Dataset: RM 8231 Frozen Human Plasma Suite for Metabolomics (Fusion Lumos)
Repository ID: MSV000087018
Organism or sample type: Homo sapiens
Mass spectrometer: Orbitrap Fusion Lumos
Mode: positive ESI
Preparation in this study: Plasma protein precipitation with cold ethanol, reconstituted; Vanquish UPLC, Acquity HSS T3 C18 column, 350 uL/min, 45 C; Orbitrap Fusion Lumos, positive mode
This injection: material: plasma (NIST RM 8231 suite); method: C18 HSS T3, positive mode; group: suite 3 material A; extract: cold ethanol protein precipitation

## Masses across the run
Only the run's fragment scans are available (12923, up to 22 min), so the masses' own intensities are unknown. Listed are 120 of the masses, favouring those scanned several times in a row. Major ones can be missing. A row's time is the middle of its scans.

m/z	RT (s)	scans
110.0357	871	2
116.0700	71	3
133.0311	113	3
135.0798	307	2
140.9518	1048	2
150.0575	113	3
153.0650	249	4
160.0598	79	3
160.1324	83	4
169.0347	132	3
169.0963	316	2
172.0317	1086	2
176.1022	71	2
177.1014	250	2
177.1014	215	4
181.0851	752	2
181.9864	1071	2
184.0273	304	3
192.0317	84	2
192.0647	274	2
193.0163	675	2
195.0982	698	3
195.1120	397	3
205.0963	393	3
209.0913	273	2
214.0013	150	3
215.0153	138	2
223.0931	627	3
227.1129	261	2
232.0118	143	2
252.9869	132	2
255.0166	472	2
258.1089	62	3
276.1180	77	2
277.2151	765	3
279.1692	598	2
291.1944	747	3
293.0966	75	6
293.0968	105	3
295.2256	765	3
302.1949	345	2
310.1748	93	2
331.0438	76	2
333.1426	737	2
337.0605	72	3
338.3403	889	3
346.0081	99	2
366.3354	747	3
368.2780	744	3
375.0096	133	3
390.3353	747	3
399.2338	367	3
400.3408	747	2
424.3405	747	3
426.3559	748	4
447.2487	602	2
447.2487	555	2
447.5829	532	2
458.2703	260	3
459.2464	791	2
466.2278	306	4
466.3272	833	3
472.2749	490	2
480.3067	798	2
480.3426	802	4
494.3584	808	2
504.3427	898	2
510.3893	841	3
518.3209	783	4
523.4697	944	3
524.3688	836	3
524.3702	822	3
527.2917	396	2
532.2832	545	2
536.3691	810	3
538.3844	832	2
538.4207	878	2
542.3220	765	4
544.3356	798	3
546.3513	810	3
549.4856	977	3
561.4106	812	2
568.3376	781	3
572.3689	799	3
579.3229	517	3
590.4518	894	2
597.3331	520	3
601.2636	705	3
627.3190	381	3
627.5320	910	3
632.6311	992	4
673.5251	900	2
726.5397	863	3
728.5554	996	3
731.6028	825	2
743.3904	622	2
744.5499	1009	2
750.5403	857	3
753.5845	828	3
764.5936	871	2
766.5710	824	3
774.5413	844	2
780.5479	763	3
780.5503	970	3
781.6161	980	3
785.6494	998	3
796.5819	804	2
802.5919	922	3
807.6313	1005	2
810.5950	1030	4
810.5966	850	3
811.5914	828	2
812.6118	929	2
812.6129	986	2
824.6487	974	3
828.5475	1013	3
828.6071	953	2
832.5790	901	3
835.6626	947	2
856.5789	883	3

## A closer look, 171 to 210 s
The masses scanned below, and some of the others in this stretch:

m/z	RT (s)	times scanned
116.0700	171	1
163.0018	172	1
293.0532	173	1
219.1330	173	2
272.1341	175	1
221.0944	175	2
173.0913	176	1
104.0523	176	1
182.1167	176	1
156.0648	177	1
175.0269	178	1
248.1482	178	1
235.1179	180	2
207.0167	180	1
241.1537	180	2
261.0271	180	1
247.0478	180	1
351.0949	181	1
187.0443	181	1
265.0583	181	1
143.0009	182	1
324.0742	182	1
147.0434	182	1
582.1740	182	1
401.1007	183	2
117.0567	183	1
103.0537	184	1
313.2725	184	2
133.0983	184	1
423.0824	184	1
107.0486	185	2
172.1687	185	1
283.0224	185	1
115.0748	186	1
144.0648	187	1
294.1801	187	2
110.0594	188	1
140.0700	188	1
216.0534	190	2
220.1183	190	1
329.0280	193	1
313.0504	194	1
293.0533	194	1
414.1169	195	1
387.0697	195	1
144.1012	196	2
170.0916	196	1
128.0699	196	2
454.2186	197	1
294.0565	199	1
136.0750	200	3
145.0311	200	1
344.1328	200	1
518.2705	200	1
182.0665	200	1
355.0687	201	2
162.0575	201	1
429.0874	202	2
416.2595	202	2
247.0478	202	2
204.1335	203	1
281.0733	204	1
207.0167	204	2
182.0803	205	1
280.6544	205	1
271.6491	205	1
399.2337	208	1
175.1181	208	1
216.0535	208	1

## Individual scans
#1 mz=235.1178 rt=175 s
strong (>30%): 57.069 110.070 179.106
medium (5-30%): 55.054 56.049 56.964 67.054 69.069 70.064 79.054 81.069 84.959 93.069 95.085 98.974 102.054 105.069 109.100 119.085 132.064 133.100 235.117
Tentatively Cyclo(his-pro), O=C1C(Cc2cnc[nH]2)N=C(O)C2CCCN12 (C11H14N4O2, [M+H]+). Likely class: Carboxylic acids and derivatives.
Ranked candidates for C11H14N4O2 [M+H]+: Cyclo(his-pro), O=C1C(Cc2cnc[nH]2)N=C(O)C2CCCN12: 0.69; not listed: 0.31
Peak assignments: 55.054 C4H7+; 56.049 C3H6N+; 57.069 C4H9+; 67.054 C5H7+; 69.069 C5H9+; 70.064 C4H8N+; 79.054 C6H7+; 81.069 C6H9+; 93.069 C7H9+; 95.085 C7H11+; 102.054 C4H8NO2+; 105.069 C8H9+; 109.100 C8H13+; 110.070 C5H8N3+; 119.085 C9H11+; 235.117 C11H15N4O2+ (precursor)

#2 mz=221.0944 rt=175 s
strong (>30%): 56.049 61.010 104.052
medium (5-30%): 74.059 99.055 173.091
Likely formula C8H16N2O3S ([M+H]+, ion C8H17N2O3S+). Likely class: Carboxylic acids and derivatives.
Ranked candidates for C8H16N2O3S [M+H]+: H-Met-Ala-OH, CSCCC(N)C(=O)NC(C)C(=O)O: 0.43; Alanyl-methionine, CSCCC(NC(=O)C(C)N)C(=O)O: 0.21; not listed: 0.36
Peak assignments: 56.049 C3H6N+; 61.010 C2H5S+; 74.059 C3H8NO+; 99.055 C4H7N2O+; 104.052 C4H10NS+; 173.091 C7H13N2O3+ loss of CH4S

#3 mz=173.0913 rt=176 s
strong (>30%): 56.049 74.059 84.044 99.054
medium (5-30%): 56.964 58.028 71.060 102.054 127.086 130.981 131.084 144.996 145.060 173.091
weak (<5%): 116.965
Ion formula C7H13N2O3+; adduct and structure open.
Peak assignments: 56.049 C3H6N+; 58.028 C2H4NO+; 71.060 C3H7N2+; 74.059 C3H8NO+ loss of C4H5NO2; 84.044 C4H6NO+ loss of C3H7NO2; 99.054 C4H7N2O+ loss of C3H6O2; 102.054 C4H8NO2+ loss of C3H5NO; 127.086 C6H11N2O+ loss of CH2O2; 145.060 C5H9N2O3+ loss of C2H4; 173.091 C7H13N2O3+ (precursor)

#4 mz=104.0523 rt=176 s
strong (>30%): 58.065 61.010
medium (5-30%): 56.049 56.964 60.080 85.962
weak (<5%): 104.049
Likely formula C4H9NS ([M+H]+, ion C4H10NS+).
Ranked candidates for C4H9NS [M+H]+: CSCCC=N (in silico): 0.15; 1-(methylsulfanylmethyl)aziridine, CSCN1CC1: 0.08; N-(methylsulfanylmethyl)ethenamine, C=CNCSC: 0.07; not listed: 0.70
Peak assignments: 56.049 C3H6N+ loss of CH4S; 58.065 C3H8N+ loss of CH2S; 60.080 C3H10N+ loss of CS; 61.010 C2H5S+ loss of C2H5N

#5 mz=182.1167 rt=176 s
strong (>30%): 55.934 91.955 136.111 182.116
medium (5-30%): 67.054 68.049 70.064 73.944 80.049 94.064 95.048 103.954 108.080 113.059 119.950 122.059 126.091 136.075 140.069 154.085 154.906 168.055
Ion formula C10H16NO2+; adduct and structure open.
Ranked candidates for C10H15NO2 [M+H]+: 1-(2,5-dihydropyrrol-1-yl)cyclopentane-1-carboxylic acid, O=C(O)C1(N2CC=CC2)CCCC1: 0.13; not listed: 0.87
Peak assignments: 67.054 C5H7+; 68.049 C4H6N+; 70.064 C4H8N+; 80.049 C5H6N+; 94.064 C6H8N+ loss of C4H8O2; 95.048 C6H7O+ loss of C4H9NO; 108.080 C7H10N+ loss of C3H6O2; 113.059 C6H9O2+ loss of C4H7N; 122.059 C7H8NO+ loss of C3H8O; 126.091 C7H12NO+ loss of C3H4O; 136.075 C8H10NO+ loss of C2H6O; 136.111 C9H14N+ loss of CH2O2; 140.069 C7H10NO2+ loss of C3H6; 154.085 C8H12NO2+ loss of C2H4; 182.116 C10H16NO2+ (precursor)

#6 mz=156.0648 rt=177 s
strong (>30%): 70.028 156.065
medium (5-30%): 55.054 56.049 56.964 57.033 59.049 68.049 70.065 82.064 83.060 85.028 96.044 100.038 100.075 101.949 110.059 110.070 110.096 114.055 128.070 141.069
Ion formula C7H10NO3+; adduct and structure open.
Ranked candidates for C7H9NO3 [M+H]+: allomethadione, C=CCN1C(=O)OC(C)C1=O: 0.10; not listed: 0.90
Peak assignments: 55.054 C4H7+; 56.049 C3H6N+; 57.033 C3H5O+ loss of C4H5NO2; 59.049 C3H7O+ loss of C4H3NO2; 68.049 C4H6N+ loss of C3H4O3; 70.028 C3H4NO+ loss of C4H6O2; 70.065 C4H8N+ loss of C3H2O3; 82.064 C5H8N+ loss of C2H2O3; 85.028 C4H5O2+ loss of C3H5NO; 96.044 C5H6NO+ loss of C2H4O2; 100.038 C4H6NO2+ loss of C3H4O; 100.075 C5H10NO+ loss of C2O2; 110.059 C6H8NO+ loss of CH2O2; 114.055 C5H8NO2+ loss of C2H2O; 128.070 C6H10NO2+ loss of CO; 156.065 C7H10NO3+ (precursor)

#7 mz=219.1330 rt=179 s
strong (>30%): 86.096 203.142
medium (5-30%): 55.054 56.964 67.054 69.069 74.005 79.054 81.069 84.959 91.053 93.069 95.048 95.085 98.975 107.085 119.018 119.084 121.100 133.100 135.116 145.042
Likely formula C9H18N2O4 ([M+H]+, ion C9H19N2O4+).
Ranked candidates for C9H18N2O4 [M+H]+: isoleucylserine, CCC(C)C(N)C(=O)NC(CO)C(=O)O: 0.18; not listed: 0.82
Peak assignments: 55.054 C4H7+; 67.054 C5H7+; 69.069 C5H9+; 79.054 C6H7+; 81.069 C6H9+; 86.096 C5H12N+; 91.053 C7H7+; 93.069 C7H9+; 95.048 C6H7O+; 95.085 C7H11+; 107.085 C8H11+

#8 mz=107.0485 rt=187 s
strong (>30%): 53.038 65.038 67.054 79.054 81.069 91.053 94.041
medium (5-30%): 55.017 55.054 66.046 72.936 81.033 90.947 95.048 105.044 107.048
Ion formula C7H7O+; adduct and structure open. Possibly formed in the source.
Peak assignments: 53.038 C4H5+ loss of C3H2O; 55.017 C3H3O+ loss of C4H4; 65.038 C5H5+ loss of C2H2O; 79.054 C6H7+ loss of CO; 81.033 C5H5O+ loss of C2H2; 94.041 C6H6O+•

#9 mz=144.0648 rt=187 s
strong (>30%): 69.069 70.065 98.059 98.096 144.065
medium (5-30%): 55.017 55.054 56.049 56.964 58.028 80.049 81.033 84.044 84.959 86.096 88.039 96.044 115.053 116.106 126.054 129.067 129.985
Ion formula C6H10NO3+; adduct and structure open. Possibly formed in the source.
Peak assignments: 55.017 C3H3O+ loss of C3H7NO2; 55.054 C4H7+ loss of C2H3NO3; 56.049 C3H6N+ loss of C3H4O3; 58.028 C2H4NO+ loss of C4H6O2; 69.069 C5H9+ loss of CHNO3; 70.065 C4H8N+ loss of C2H2O3; 80.049 C5H6N+ loss of CH2O2 + H2O; 81.033 C5H5O+ loss of CH5NO2; 84.044 C4H6NO+ loss of C2H4O2; 88.039 C3H6NO2+ loss of C3H4O; 96.044 C5H6NO+ loss of CH4O2; 98.059 C5H8NO+ loss of CH2O2; 126.054 C6H8NO2+ loss of H2O; 144.065 C6H10NO3+ (precursor)

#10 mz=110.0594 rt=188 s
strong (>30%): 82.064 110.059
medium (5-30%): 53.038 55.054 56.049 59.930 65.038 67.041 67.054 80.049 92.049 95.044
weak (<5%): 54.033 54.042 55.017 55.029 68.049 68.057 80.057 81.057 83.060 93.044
Ion formula C6H8NO+; adduct and structure open.
Peak assignments: 53.038 C4H5+ loss of C2H3NO; 54.033 C3H4N+ loss of C3H4O; 55.017 C3H3O+ loss of C3H5N; 55.054 C4H7+ loss of C2HNO; 56.049 C3H6N+ loss of C3H2O; 65.038 C5H5+ loss of CH3NO; 67.054 C5H7+ loss of HNCO; 68.049 C4H6N+ loss of C2H2O; 80.049 C5H6N+ loss of CH2O; 82.064 C5H8N+ loss of CO; 92.049 C6H6N+ loss of H2O; 110.059 C6H8NO+ (precursor)

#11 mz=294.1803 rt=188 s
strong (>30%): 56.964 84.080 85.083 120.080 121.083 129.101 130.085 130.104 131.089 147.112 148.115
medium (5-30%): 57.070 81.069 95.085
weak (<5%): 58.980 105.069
Likely formula C15H23N3O3 ([M+H]+, ion C15H24N3O3+). Likely class: Carboxylic acids and derivatives.
Ranked candidates for C15H23N3O3 [M+H]+: phenylalanyllysine, NCCCCC(NC(=O)C(N)Cc1ccccc1)C(=O)O: 0.45; Lysylphenylalanine, NCCCCC(N)C(=O)NC(Cc1ccccc1)C(=O)O: 0.22; not listed: 0.33
Peak assignments: 57.070 C4H9+; 81.069 C6H9+; 84.080 C5H10N+; 95.085 C7H11+; 105.069 C8H9+; 120.080 C8H10N+; 129.101 C6H13N2O+; 130.085 C6H12NO2+; 147.112 C6H15N2O2+

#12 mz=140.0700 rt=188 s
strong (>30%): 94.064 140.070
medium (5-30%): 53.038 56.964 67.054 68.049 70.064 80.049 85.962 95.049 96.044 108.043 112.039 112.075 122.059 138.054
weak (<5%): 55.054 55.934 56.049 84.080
Ion formula C7H10NO2+; adduct and structure open.
Ranked candidates: deferiprone, Cc1c(O)c(=O)ccn1C as [M+H]+: 0.07; 5-(hydroxymethyl)-1-methylpyrrole-2-carbaldehyde, Cn1c(C=O)ccc1CO as [M+H]+: 0.06; 1,4-dimethylpyridin-1-ium-2,3-diol, Cc1cc[n+](C)c(O)c1O as [M+H]+: 0.03; not listed: 0.84
Peak assignments: 53.038 C4H5+ loss of C3H5NO2; 55.054 C4H7+ loss of C3H3NO2; 56.049 C3H6N+ loss of C4H4O2; 67.054 C5H7+ loss of C2H3NO2; 68.049 C4H6N+ loss of C3H4O2; 70.064 C4H8N+ loss of C3H2O2; 80.049 C5H6N+ loss of C2H4O2; 84.080 C5H10N+ loss of C2O2; 94.064 C6H8N+ loss of CH2O2; 95.049 C6H7O+ loss of CH3NO; 96.044 C5H6NO+ loss of C2H4O; 108.043 C6H6NO+ loss of CH4O; 112.039 C5H6NO2+ loss of C2H4; 112.075 C6H10NO+ loss of CO; 122.059 C7H8NO+ loss of H2O; 140.070 C7H10NO2+ (precursor)

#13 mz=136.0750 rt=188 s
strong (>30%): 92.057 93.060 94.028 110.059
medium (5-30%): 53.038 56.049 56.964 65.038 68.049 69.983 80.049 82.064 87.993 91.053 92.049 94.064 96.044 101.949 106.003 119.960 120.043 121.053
Ion formula C8H10NO+; adduct and structure open.
Peak assignments: 53.038 C4H5+ loss of C4H5NO; 56.049 C3H6N+ loss of C5H4O; 65.038 C5H5+ loss of C3H5NO; 68.049 C4H6N+ loss of C4H4O; 80.049 C5H6N+ loss of C3H4O; 82.064 C5H8N+ loss of C3H2O; 91.053 C7H7+ loss of CH3NO; 92.049 C6H6N+ loss of C2H4O; 94.028 C5H4NO+ loss of C3H6; 94.064 C6H8N+ loss of C2H2O; 96.044 C5H6NO+ loss of C3H4; 110.059 C6H8NO+ loss of C2H2; 120.043 C7H6NO+ loss of CH4

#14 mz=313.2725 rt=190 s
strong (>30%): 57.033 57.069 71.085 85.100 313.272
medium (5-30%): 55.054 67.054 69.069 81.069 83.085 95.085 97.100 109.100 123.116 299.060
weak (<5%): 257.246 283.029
Lipid MG 16:0 (C19H38O4, [M+H-H2O]+); chains and positions are not fixed.
Peak assignments: 55.054 C4H7+; 57.033 C3H5O+; 57.069 C4H9+; 67.054 C5H7+; 69.069 C5H9+; 71.085 C5H11+; 81.069 C6H9+; 83.085 C6H11+; 85.100 C6H13+; 95.085 C7H11+; 97.100 C7H13+; 109.100 C8H13+; 123.116 C9H15+; 257.246 C16H33O2+ loss of C3H4O; 313.272 C19H37O3+ (precursor)

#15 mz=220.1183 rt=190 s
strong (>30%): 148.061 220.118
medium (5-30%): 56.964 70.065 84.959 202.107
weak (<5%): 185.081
Ion formula C10H14N5O+; adduct and structure open.
Peak assignments: 70.065 C4H8N+; 148.061 C6H6N5+ loss of C4H8O; 185.081 C10H9N4+ loss of H2O + NH3; 202.107 C10H12N5+ loss of H2O; 220.118 C10H14N5O+ (precursor)

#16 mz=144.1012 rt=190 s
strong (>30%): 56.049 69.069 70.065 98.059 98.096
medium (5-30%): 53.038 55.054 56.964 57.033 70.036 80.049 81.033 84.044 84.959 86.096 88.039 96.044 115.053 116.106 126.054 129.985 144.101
Ion formula C7H14NO2+; adduct and structure open.
Peak assignments: 53.038 C4H5+ loss of C3H9NO2; 55.054 C4H7+ loss of C3H7NO2; 56.049 C3H6N+ loss of C4H8O2; 57.033 C3H5O+ loss of C4H9NO; 69.069 C5H9+ loss of C2H5NO2; 70.065 C4H8N+ loss of C3H6O2; 80.049 C5H6N+; 81.033 C5H5O+; 84.044 C4H6NO+ loss of C3H8O; 86.096 C5H12N+ loss of C2H2O2; 88.039 C3H6NO2+ loss of C4H8; 96.044 C5H6NO+; 98.059 C5H8NO+ loss of C2H6O; 98.096 C6H12N+ loss of CH2O2; 116.106 C6H14NO+ loss of CO; 144.101 C7H14NO2+ (precursor)

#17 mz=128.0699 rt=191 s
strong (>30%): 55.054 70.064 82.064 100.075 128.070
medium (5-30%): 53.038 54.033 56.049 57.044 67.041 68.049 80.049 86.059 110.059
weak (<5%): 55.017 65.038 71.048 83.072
Ion formula C6H10NO2+; adduct and structure open.
Peak assignments: 53.038 C4H5+ loss of C2H5NO2; 54.033 C3H4N+ loss of C3H6O2; 55.017 C3H3O+ loss of C3H7NO; 55.054 C4H7+ loss of C2H3NO2; 56.049 C3H6N+ loss of C3H4O2; 65.038 C5H5+ loss of CH5NO2; 68.049 C4H6N+ loss of C2H4O2; 70.064 C4H8N+ loss of C2H2O2; 71.048 C4H7O+ loss of C2H3NO; 80.049 C5H6N+ loss of CH4O2; 82.064 C5H8N+ loss of CH2O2; 86.059 C4H8NO+ loss of C2H2O; 100.075 C5H10NO+ loss of CO; 110.059 C6H8NO+ loss of H2O; 128.070 C6H10NO2+ (precursor)

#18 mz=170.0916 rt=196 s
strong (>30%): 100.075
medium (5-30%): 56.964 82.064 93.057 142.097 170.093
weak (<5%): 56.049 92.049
Ion formula C7H12N3O2+; adduct and structure open.
Peak assignments: 56.049 C3H6N+; 82.064 C5H8N+ loss of C2H4N2O2; 92.049 C6H6N+ loss of CH6N2O2; 100.075 C5H10NO+ loss of C2H2N2O; 142.097 C6H12N3O+ loss of CO; 170.093 C7H12N3O2+ (precursor)

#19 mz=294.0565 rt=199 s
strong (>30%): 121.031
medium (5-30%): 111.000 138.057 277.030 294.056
Likely formula C9H15N3O4S2 ([M+H]+, ion C9H16N3O4S2+).
Ranked candidates for C9H15N3O4S2 [M+H]+: CS(=O)(=O)CCCNc1nc(C(N)C(=O)O)cs1: 0.42; not listed: 0.58
Peak assignments: 111.000 C4H3N2S+; 121.031 C4H9O2S+; 138.057 C4H12NO2S+; 277.030 C9H13N2O4S2+ loss of NH3; 294.056 C9H16N3O4S2+ (precursor)

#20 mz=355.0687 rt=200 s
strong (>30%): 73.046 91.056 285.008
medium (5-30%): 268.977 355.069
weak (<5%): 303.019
Likely siloxane background ion.

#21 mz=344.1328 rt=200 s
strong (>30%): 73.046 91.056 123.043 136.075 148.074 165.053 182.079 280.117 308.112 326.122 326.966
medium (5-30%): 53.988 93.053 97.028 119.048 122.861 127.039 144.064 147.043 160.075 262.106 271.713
Ion formula C15H22NO8+; adduct and structure open. Likely class: Carboxylic acids and derivatives.
Peak assignments: 93.053 C3H9O3+; 97.028 C5H5O2+; 119.048 C8H7O+; 123.043 C7H7O2+; 127.039 C6H7O3+; 136.075 C8H10NO+; 144.064 C6H10NO3+; 147.043 C9H7O2+; 148.074 C9H10NO+; 160.075 C10H10NO+; 165.053 C9H9O3+; 182.079 C9H12NO3+; 262.106 C14H16NO4+; 326.122 C15H20NO7+ loss of H2O

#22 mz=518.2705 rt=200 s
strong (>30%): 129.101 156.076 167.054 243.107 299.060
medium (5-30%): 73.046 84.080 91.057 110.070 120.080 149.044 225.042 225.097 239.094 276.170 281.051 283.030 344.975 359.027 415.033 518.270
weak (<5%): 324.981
By mass alone: 156.076 C6H10N3O2+, 129.101 C6H13N2O+, 120.080 C8H10N+, 110.070 C5H8N3+, 84.080 C5H10N+. Possible markers: 110.070 (histidine immonium). No confident formula. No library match.

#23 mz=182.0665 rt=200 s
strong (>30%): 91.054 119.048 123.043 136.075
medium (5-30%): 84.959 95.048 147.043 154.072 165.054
Tentative composition C6H8N5O2+. The call may need more than this one scan.

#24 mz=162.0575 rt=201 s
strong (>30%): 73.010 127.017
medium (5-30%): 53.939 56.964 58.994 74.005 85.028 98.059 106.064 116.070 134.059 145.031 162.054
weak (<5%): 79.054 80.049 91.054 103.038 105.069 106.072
[M+H]+ of C6H11NO2S, probably S-allyl-L-cysteine, C=CCSCC(N)C(=O)O. Likely class: Carboxylic acids and derivatives.
Ranked candidates for C6H11NO2S [M+H]+: S-allyl-L-cysteine, C=CCSCC(N)C(=O)O: 0.70; not listed: 0.30
Peak assignments: 58.994 C2H3S+; 73.010 C3H5S+ loss of C3H7NO2; 74.005 C2H4NS+ loss of C4H8O2; 79.054 C6H7+; 80.049 C5H6N+; 85.028 C4H5O2+ loss of C2H7NS; 98.059 C5H8NO+ loss of CH4OS; 116.070 C5H10NO2+ loss of CH2S; 145.031 C6H9O2S+ loss of NH3

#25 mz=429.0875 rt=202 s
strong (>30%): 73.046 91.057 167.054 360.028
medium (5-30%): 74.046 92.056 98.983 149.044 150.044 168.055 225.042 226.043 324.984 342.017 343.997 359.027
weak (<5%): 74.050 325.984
Likely siloxane background ion. This scan alone may not settle the call.

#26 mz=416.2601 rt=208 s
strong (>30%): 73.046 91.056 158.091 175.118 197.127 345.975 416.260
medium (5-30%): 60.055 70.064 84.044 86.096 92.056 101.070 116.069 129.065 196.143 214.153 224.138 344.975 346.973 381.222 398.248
Ion formula C17H34N7O5+; adduct and structure open. Likely class: Polypeptides. This scan alone may not settle the call.
Peak assignments: 70.064 C4H8N+; 84.044 C4H6NO+; 86.096 C5H12N+; 101.070 C4H9N2O+; 116.069 C5H10NO2+; 129.065 C5H9N2O2+; 158.091 C6H12N3O2+; 175.118 C6H15N4O2+; 196.143 C10H18N3O+; 197.127 C10H17N2O2+; 214.153 C10H20N3O2+; 224.138 C11H18N3O2+; 381.222 C17H29N6O4+ loss of H2O + NH3; 398.248 C17H32N7O4+ loss of H2O; 416.260 C17H34N7O5+ (precursor)

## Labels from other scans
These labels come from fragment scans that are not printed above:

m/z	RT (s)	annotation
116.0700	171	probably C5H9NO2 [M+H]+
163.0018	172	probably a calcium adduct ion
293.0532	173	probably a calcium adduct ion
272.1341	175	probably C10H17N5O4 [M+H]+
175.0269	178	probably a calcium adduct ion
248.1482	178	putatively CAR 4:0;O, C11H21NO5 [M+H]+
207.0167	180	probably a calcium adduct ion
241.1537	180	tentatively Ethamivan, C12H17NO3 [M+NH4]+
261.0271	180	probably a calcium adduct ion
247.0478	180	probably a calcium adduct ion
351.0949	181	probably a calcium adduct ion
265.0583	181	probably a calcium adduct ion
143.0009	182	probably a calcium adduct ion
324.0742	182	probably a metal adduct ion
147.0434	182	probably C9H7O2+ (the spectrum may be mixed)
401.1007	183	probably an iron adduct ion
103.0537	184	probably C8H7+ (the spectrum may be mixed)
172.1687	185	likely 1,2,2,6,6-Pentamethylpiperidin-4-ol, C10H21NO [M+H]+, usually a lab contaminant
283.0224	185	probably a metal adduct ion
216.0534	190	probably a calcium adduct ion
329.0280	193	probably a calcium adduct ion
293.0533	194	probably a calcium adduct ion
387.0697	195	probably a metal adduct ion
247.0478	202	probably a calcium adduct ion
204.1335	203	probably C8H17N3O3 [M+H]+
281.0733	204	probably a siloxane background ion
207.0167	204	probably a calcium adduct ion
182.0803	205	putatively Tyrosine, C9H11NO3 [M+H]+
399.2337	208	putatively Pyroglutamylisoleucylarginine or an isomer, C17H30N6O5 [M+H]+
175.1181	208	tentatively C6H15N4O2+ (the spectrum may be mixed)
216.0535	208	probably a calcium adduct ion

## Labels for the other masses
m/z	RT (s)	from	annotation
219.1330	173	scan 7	probably C9H18N2O4 [M+H]+
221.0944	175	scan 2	probably C8H16N2O3S [M+H]+
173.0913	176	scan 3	C7H13N2O3+
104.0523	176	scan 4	probably C4H9NS [M+H]+
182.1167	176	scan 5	C10H16NO2+
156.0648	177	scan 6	C7H10NO3+
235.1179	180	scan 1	tentatively Cyclo(his-pro), C11H14N4O2 [M+H]+
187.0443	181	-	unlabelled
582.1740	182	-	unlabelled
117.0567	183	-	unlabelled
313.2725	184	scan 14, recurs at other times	MG 16:0, C19H38O4 [M+H-H2O]+ (perhaps background, or a peak's tail)
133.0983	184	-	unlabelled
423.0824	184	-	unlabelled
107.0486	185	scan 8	C7H7O+
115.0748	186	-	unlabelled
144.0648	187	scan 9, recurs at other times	C6H10NO3+ (perhaps background, or a peak's tail)
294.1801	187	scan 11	probably C15H23N3O3 [M+H]+
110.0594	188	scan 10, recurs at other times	C6H8NO+ (perhaps background, or a peak's tail)
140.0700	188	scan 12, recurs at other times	C7H10NO2+ (perhaps background, or a peak's tail)
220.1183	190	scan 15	C10H14N5O+
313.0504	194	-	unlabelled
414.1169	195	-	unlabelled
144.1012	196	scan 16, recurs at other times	C7H14NO2+ (perhaps background, or a peak's tail)
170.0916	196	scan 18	C7H12N3O2+
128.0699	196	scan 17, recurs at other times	C6H10NO2+ (perhaps background, or a peak's tail)
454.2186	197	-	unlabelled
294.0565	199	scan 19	probably C9H15N3O4S2 [M+H]+
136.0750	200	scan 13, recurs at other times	C8H10NO+ (perhaps background, or a peak's tail)
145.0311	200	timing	probably [M+H-NH3]+ of the molecule that gives 162.0575 (likely S-allyl-L-cysteine)
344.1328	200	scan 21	C15H22NO8+
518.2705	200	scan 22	unlabelled
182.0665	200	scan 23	tentatively C6H8N5O2+
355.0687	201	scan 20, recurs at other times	probably a siloxane background ion (perhaps background, or a peak's tail)
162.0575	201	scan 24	likely S-allyl-L-cysteine, C6H11NO2S [M+H]+
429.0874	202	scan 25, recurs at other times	probably a siloxane background ion (perhaps background, or a peak's tail)
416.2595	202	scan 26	probably C17H34N7O5+
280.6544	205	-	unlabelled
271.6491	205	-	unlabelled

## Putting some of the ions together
- At 201 s, 2 masses probably come from one molecule, likely S-allyl-L-cysteine (C6H11NO2S): 162.0575 [M+H]+ and 145.0311 [M+H-NH3]+.